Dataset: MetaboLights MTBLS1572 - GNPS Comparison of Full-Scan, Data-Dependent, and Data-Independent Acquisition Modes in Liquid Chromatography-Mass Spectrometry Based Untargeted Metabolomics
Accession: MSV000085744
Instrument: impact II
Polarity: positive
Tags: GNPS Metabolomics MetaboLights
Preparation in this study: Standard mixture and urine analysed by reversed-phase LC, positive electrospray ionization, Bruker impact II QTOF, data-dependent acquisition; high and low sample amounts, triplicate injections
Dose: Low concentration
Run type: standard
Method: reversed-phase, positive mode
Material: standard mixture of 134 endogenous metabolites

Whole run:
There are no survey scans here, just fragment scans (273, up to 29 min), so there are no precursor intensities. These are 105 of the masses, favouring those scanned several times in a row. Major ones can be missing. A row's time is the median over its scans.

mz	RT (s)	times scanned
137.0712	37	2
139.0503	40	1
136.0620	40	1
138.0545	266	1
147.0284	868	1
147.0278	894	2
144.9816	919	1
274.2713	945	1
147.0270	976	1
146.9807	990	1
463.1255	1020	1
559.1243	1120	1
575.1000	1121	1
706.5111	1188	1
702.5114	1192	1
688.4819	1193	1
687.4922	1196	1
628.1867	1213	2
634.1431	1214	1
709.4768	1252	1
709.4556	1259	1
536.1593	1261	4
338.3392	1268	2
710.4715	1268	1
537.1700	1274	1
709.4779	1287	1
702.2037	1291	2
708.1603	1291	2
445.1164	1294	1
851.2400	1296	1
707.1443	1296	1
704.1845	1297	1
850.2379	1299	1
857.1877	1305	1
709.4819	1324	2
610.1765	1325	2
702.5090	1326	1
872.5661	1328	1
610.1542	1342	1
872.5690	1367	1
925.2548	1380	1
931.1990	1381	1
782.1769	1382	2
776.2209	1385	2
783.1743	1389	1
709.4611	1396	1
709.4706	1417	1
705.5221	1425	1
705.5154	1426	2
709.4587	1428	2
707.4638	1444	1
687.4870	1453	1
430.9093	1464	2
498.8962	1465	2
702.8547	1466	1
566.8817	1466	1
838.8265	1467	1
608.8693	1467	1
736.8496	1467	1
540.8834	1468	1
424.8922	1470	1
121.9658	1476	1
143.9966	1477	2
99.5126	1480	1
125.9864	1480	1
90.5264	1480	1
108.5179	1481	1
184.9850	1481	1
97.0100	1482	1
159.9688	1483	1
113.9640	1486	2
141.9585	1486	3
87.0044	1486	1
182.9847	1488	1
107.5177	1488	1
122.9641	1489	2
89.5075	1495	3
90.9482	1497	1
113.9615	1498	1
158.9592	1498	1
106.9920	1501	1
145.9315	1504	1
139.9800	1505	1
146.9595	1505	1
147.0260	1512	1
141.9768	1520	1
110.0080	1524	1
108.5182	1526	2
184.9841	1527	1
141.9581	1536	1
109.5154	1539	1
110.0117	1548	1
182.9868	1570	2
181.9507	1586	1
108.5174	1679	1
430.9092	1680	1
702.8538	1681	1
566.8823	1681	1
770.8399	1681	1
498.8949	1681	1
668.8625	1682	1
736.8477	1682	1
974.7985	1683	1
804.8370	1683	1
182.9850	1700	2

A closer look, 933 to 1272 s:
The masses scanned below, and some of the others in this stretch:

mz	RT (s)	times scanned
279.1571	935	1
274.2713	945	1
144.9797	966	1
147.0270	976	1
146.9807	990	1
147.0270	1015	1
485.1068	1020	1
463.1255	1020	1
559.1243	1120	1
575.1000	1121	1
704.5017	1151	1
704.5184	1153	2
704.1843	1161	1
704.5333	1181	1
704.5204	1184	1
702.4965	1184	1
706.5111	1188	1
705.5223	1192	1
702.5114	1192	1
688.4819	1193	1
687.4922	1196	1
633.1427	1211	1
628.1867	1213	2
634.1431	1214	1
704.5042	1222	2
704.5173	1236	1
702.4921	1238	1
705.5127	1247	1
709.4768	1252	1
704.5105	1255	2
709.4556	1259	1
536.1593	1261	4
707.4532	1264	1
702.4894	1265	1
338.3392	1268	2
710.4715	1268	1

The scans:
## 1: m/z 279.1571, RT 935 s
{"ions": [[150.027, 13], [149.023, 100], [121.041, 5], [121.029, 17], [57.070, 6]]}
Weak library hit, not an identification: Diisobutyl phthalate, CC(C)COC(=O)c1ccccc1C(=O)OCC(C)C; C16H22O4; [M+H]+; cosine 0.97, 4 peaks. No formula scored well.

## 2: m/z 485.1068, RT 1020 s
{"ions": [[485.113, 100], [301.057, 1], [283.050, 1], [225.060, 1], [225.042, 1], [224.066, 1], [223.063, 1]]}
Likely siloxane background ion. This scan alone may not settle the call. Estimated probability 0.93.

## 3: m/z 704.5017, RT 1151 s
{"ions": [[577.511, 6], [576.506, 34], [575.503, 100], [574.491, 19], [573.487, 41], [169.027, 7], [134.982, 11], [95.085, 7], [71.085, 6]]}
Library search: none. Tentative formulas, best first: C41H71NO6P+ 0.10.

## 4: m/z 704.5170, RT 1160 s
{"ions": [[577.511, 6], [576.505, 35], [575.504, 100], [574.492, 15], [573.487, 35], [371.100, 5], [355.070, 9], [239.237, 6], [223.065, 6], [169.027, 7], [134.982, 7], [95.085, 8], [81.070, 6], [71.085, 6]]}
Best ion formula, uncertain: C38H75NO8P+. This scan alone may not settle the call. Estimated probability 0.66.
Peaks:
- 575.504: C37H67O4+
- 573.487: C37H65O4+
- 239.237: C16H31O+
- 134.982: C3H4O4P+
- 95.085: C7H11+
- 81.070: C6H9+
- 71.085: C5H11+
Possible structures for C38H71O8P [M+NH4]+ (probability):
- 0.18 CCCCCC=CCC=CCCCCCCCC(=O)OC(COC(=O)CCCCCCCCCCCCCCC)COP(=O)(O)OC
- 0.06 CCCCCC=CCC=CCCCCCCCCCC(=O)OC(COC(=O)CCCCCCCCCCCCC)COP(=O)(O)OC
- 0.04 CCCCCC=CCC=CCCCCCCCCCCCC(=O)OC(COC(=O)CCCCCCCCCCC)COP(=O)(O)OC
- 0.72 other

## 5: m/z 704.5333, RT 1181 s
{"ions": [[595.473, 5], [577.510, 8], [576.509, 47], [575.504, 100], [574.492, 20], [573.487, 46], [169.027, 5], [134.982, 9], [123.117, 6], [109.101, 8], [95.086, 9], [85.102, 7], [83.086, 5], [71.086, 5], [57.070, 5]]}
Best ion formula, uncertain: C38H75NO8P+. Estimated probability 0.89. Class: Glycerophospholipids.
Peaks:
- 595.473: C32H68O7P+
- 575.504: C37H67O4+
- 123.117: C9H15+
- 109.101: C8H13+
- 95.086: C7H11+
- 85.102: C6H13+
- 83.086: C6H11+
- 71.086: C5H11+
- 57.070: C4H9+
Possible structures for C38H71O8P [M+NH4]+ (probability):
- 0.29 CCCCCC=CCC=CCCCCCCCC(=O)OC(COC(=O)CCCCCCCCCCCCCCC)COP(=O)(O)OC
- 0.09 CCCCCC=CCC=CCCCCCCCCCC(=O)OC(COC(=O)CCCCCCCCCCCCC)COP(=O)(O)OC
- 0.07 CCCCCC=CCC=CCCCCCCCCCCCC(=O)OC(COC(=O)CCCCCCCCCCC)COP(=O)(O)OC
- 0.55 other

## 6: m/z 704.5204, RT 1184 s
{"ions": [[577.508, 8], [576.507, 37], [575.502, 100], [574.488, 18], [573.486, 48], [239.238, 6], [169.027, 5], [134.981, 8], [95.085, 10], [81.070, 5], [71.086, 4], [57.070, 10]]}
Best ion formula, uncertain: C38H75NO8P+. Estimated probability 0.89. Class: Glycerophospholipids.
Peaks:
- 239.238: C16H31O+
- 95.085: C7H11+
- 81.070: C6H9+
- 71.086: C5H11+
- 57.070: C4H9+
Possible structures for C38H71O8P [M+NH4]+ (probability):
- 0.29 CCCCCC=CCC=CCCCCCCCC(=O)OC(COC(=O)CCCCCCCCCCCCCCC)COP(=O)(O)OC
- 0.09 CCCCCC=CCC=CCCCCCCCCCC(=O)OC(COC(=O)CCCCCCCCCCCCC)COP(=O)(O)OC
- 0.07 CCCCCC=CCC=CCCCCCCCCCCCC(=O)OC(COC(=O)CCCCCCCCCCC)COP(=O)(O)OC
- 0.55 other

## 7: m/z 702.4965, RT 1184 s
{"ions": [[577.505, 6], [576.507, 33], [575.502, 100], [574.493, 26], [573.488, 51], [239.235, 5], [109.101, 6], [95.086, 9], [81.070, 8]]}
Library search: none. Tentative formulas, best first: C41H68NO8+ 0.18.

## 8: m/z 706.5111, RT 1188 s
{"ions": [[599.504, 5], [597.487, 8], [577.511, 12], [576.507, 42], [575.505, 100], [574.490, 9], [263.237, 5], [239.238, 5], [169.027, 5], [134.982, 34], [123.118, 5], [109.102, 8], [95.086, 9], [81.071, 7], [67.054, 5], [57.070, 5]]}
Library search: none. No formula scored well.

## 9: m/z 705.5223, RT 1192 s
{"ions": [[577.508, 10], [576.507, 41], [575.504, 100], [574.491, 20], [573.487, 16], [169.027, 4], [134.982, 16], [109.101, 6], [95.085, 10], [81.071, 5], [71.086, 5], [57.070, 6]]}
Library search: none. No formula scored well.

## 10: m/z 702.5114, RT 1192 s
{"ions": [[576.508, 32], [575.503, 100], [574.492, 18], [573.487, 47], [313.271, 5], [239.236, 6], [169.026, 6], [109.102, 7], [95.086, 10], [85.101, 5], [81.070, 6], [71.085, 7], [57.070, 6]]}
Tentatively CCC=CCC=CCC=CCCCCCCCC(=O)OC(COC(=O)CCCCCCCCCCCCCCC)COP(=O)(O)OC or a related isomer (C38H69O8P, [M+NH4]+). This scan alone may not settle the call. Estimated probability 0.67.
Peaks:
- 575.503: C37H67O4+
- 313.271: C19H37O3+
- 239.236: C16H31O+
- 169.026: C4H10O5P+
- 109.102: C8H13+
- 95.086: C7H11+
- 85.101: C6H13+
- 81.070: C6H9+
- 71.085: C5H11+
- 57.070: C4H9+

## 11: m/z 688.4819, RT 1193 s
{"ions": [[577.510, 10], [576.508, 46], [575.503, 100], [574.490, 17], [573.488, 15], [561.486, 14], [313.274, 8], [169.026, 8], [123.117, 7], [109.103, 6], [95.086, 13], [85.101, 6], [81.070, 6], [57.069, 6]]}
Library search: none. No formula scored well.

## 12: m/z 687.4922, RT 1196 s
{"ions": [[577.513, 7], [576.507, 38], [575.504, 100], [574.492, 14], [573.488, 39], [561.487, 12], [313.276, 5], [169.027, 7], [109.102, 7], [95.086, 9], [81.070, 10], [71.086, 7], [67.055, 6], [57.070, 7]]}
Best ion formula, uncertain: C38H72O8P+. Another ion of the same compound would help confirm this. Estimated probability 0.75.
Peaks:
- 575.504: C37H67O4+
- 573.488: C37H65O4+
- 313.276: C19H37O3+
- 169.027: C4H10O5P+
- 109.102: C8H13+
- 95.086: C7H11+
- 81.070: C6H9+
- 71.086: C5H11+
- 67.055: C5H7+
- 57.070: C4H9+

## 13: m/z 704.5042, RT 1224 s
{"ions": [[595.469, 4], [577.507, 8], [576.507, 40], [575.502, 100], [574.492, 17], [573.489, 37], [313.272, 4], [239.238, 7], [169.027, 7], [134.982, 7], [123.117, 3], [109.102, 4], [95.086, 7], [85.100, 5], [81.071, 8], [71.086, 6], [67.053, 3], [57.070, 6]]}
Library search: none. Tentative formulas, best first: C41H71NO6P+ 0.19.

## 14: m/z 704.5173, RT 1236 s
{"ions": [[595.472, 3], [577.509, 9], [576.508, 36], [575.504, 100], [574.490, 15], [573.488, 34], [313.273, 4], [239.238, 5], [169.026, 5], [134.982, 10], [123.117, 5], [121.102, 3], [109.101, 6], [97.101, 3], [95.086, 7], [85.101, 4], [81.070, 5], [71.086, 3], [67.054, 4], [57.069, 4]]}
Best ion formula, uncertain: C38H75NO8P+. This scan alone may not settle the call. Estimated probability 0.73.
Peaks:
- 575.504: C37H67O4+
- 573.488: C37H65O4+
- 313.273: C19H37O3+
- 239.238: C16H31O+
- 169.026: C4H10O5P+
- 123.117: C9H15+
- 109.101: C8H13+
- 95.086: C7H11+
- 81.070: C6H9+
- 67.054: C5H7+
- 57.069: C4H9+
Possible structures for C38H71O8P [M+NH4]+ (probability):
- 0.18 CCCCCC=CCC=CCCCCCCCC(=O)OC(COC(=O)CCCCCCCCCCCCCCC)COP(=O)(O)OC
- 0.06 CCCCCC=CCC=CCCCCCCCCCC(=O)OC(COC(=O)CCCCCCCCCCCCC)COP(=O)(O)OC
- 0.04 CCCCCC=CCC=CCCCCCCCCCCCC(=O)OC(COC(=O)CCCCCCCCCCC)COP(=O)(O)OC
- 0.72 other

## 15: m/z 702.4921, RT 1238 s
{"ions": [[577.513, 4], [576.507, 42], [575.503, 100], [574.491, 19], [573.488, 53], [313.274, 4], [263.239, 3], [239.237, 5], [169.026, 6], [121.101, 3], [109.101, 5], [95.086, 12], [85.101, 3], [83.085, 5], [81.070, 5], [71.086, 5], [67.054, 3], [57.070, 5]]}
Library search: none. No formula scored well.

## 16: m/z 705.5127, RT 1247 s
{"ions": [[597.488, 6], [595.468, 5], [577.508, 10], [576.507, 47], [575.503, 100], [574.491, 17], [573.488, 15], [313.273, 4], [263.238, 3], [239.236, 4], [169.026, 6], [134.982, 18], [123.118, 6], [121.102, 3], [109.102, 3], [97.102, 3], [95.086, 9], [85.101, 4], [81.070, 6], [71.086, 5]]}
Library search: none. No formula scored well.

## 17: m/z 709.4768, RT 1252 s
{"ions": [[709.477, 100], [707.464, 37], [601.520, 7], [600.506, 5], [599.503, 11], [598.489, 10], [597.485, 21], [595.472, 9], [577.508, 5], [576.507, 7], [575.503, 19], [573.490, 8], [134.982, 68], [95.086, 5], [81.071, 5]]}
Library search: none. Tentative formulas, best first: C38H71NaO8P+ 0.43.

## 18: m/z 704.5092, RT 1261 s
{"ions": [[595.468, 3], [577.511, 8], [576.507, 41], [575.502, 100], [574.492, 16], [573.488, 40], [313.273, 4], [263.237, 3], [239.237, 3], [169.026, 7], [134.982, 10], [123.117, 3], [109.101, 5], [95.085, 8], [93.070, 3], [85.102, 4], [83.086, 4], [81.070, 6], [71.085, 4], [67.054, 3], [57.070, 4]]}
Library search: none. Tentative formulas, best first: C41H70NO8+ 0.19.

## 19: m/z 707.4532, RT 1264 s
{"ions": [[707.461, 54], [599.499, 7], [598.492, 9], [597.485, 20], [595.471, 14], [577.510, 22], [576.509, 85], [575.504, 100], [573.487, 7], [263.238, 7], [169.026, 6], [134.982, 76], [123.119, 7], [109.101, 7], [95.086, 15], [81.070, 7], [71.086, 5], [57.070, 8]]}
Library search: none. No formula scored well.

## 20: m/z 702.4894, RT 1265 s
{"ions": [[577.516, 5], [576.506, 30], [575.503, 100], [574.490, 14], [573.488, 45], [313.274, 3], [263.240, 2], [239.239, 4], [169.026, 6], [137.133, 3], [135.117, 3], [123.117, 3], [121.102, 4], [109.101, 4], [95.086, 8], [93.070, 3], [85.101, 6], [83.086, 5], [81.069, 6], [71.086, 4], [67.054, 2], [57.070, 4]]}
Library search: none. Tentative formulas, best first: C41H69NO6P+ 0.09.

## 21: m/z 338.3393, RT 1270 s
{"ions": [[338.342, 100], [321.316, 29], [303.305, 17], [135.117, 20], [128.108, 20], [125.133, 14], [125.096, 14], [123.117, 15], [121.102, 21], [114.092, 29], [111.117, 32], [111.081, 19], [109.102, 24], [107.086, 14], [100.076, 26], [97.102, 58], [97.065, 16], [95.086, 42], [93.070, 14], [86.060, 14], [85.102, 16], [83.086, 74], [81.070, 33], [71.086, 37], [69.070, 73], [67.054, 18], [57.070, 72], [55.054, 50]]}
Tentatively the lipid FA 22:1 amide (C22H43NO, [M+H]+). Estimated probability 0.50.
Peaks:
- 338.342: C22H44NO+ (precursor)
- 321.316: C22H41O+
- 303.305: C22H39+
- 135.117: C10H15+
- 128.108: C7H14NO+
- 125.133: C9H17+
- 125.096: C8H13O+
- 123.117: C9H15+
- 121.102: C9H13+
- 114.092: C6H12NO+
- 111.117: C8H15+
- 111.081: C7H11O+
- 109.102: C8H13+
- 107.086: C8H11+
- 100.076: C5H10NO+
- 97.102: C7H13+
- 97.065: C6H9O+
- 95.086: C7H11+
- 93.070: C7H9+
- 86.060: C4H8NO+
- 85.102: C6H13+
- 83.086: C6H11+
- 81.070: C6H9+
- 71.086: C5H11+
- 69.070: C5H9+
- 67.054: C5H7+
- 57.070: C4H9+
- 55.054: C4H7+

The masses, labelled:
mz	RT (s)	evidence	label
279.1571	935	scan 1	no label
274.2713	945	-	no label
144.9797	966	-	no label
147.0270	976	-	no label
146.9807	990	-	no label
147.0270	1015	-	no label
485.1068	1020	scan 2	probably a siloxane background ion
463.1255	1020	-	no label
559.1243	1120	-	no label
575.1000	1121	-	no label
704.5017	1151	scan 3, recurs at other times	no label (perhaps background, or a peak's tail)
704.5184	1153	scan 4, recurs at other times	tentatively C38H75NO8P+ (perhaps background, or a peak's tail)
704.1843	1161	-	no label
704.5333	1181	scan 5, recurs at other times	tentatively C38H75NO8P+ (perhaps background, or a peak's tail)
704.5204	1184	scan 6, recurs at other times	tentatively C38H75NO8P+ (perhaps background, or a peak's tail)
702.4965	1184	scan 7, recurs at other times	no label (perhaps background, or a peak's tail)
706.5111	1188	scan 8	no label
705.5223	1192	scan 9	no label
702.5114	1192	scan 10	tentatively CCC=CCC=CCC=CCCCCCCCC(=O)OC(COC(=O)CCCCCCCCCCCCCCC)COP(=O)(O)OC or an isomer, C38H69O8P [M+NH4]+
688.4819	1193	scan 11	no label
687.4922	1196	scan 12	tentatively C38H72O8P+
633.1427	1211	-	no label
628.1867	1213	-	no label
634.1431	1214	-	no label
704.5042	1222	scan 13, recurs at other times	no label (perhaps background, or a peak's tail)
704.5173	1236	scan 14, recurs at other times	tentatively C38H75NO8P+ (perhaps background, or a peak's tail)
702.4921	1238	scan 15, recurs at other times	no label (perhaps background, or a peak's tail)
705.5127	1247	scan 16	no label
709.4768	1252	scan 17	no label
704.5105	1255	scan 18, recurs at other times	no label (perhaps background, or a peak's tail)
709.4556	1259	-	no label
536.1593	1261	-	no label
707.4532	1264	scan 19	no label
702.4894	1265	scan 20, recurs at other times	no label (perhaps background, or a peak's tail)
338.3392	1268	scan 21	tentatively FA 22:1 amide, C22H43NO [M+H]+, usually a lab contaminant
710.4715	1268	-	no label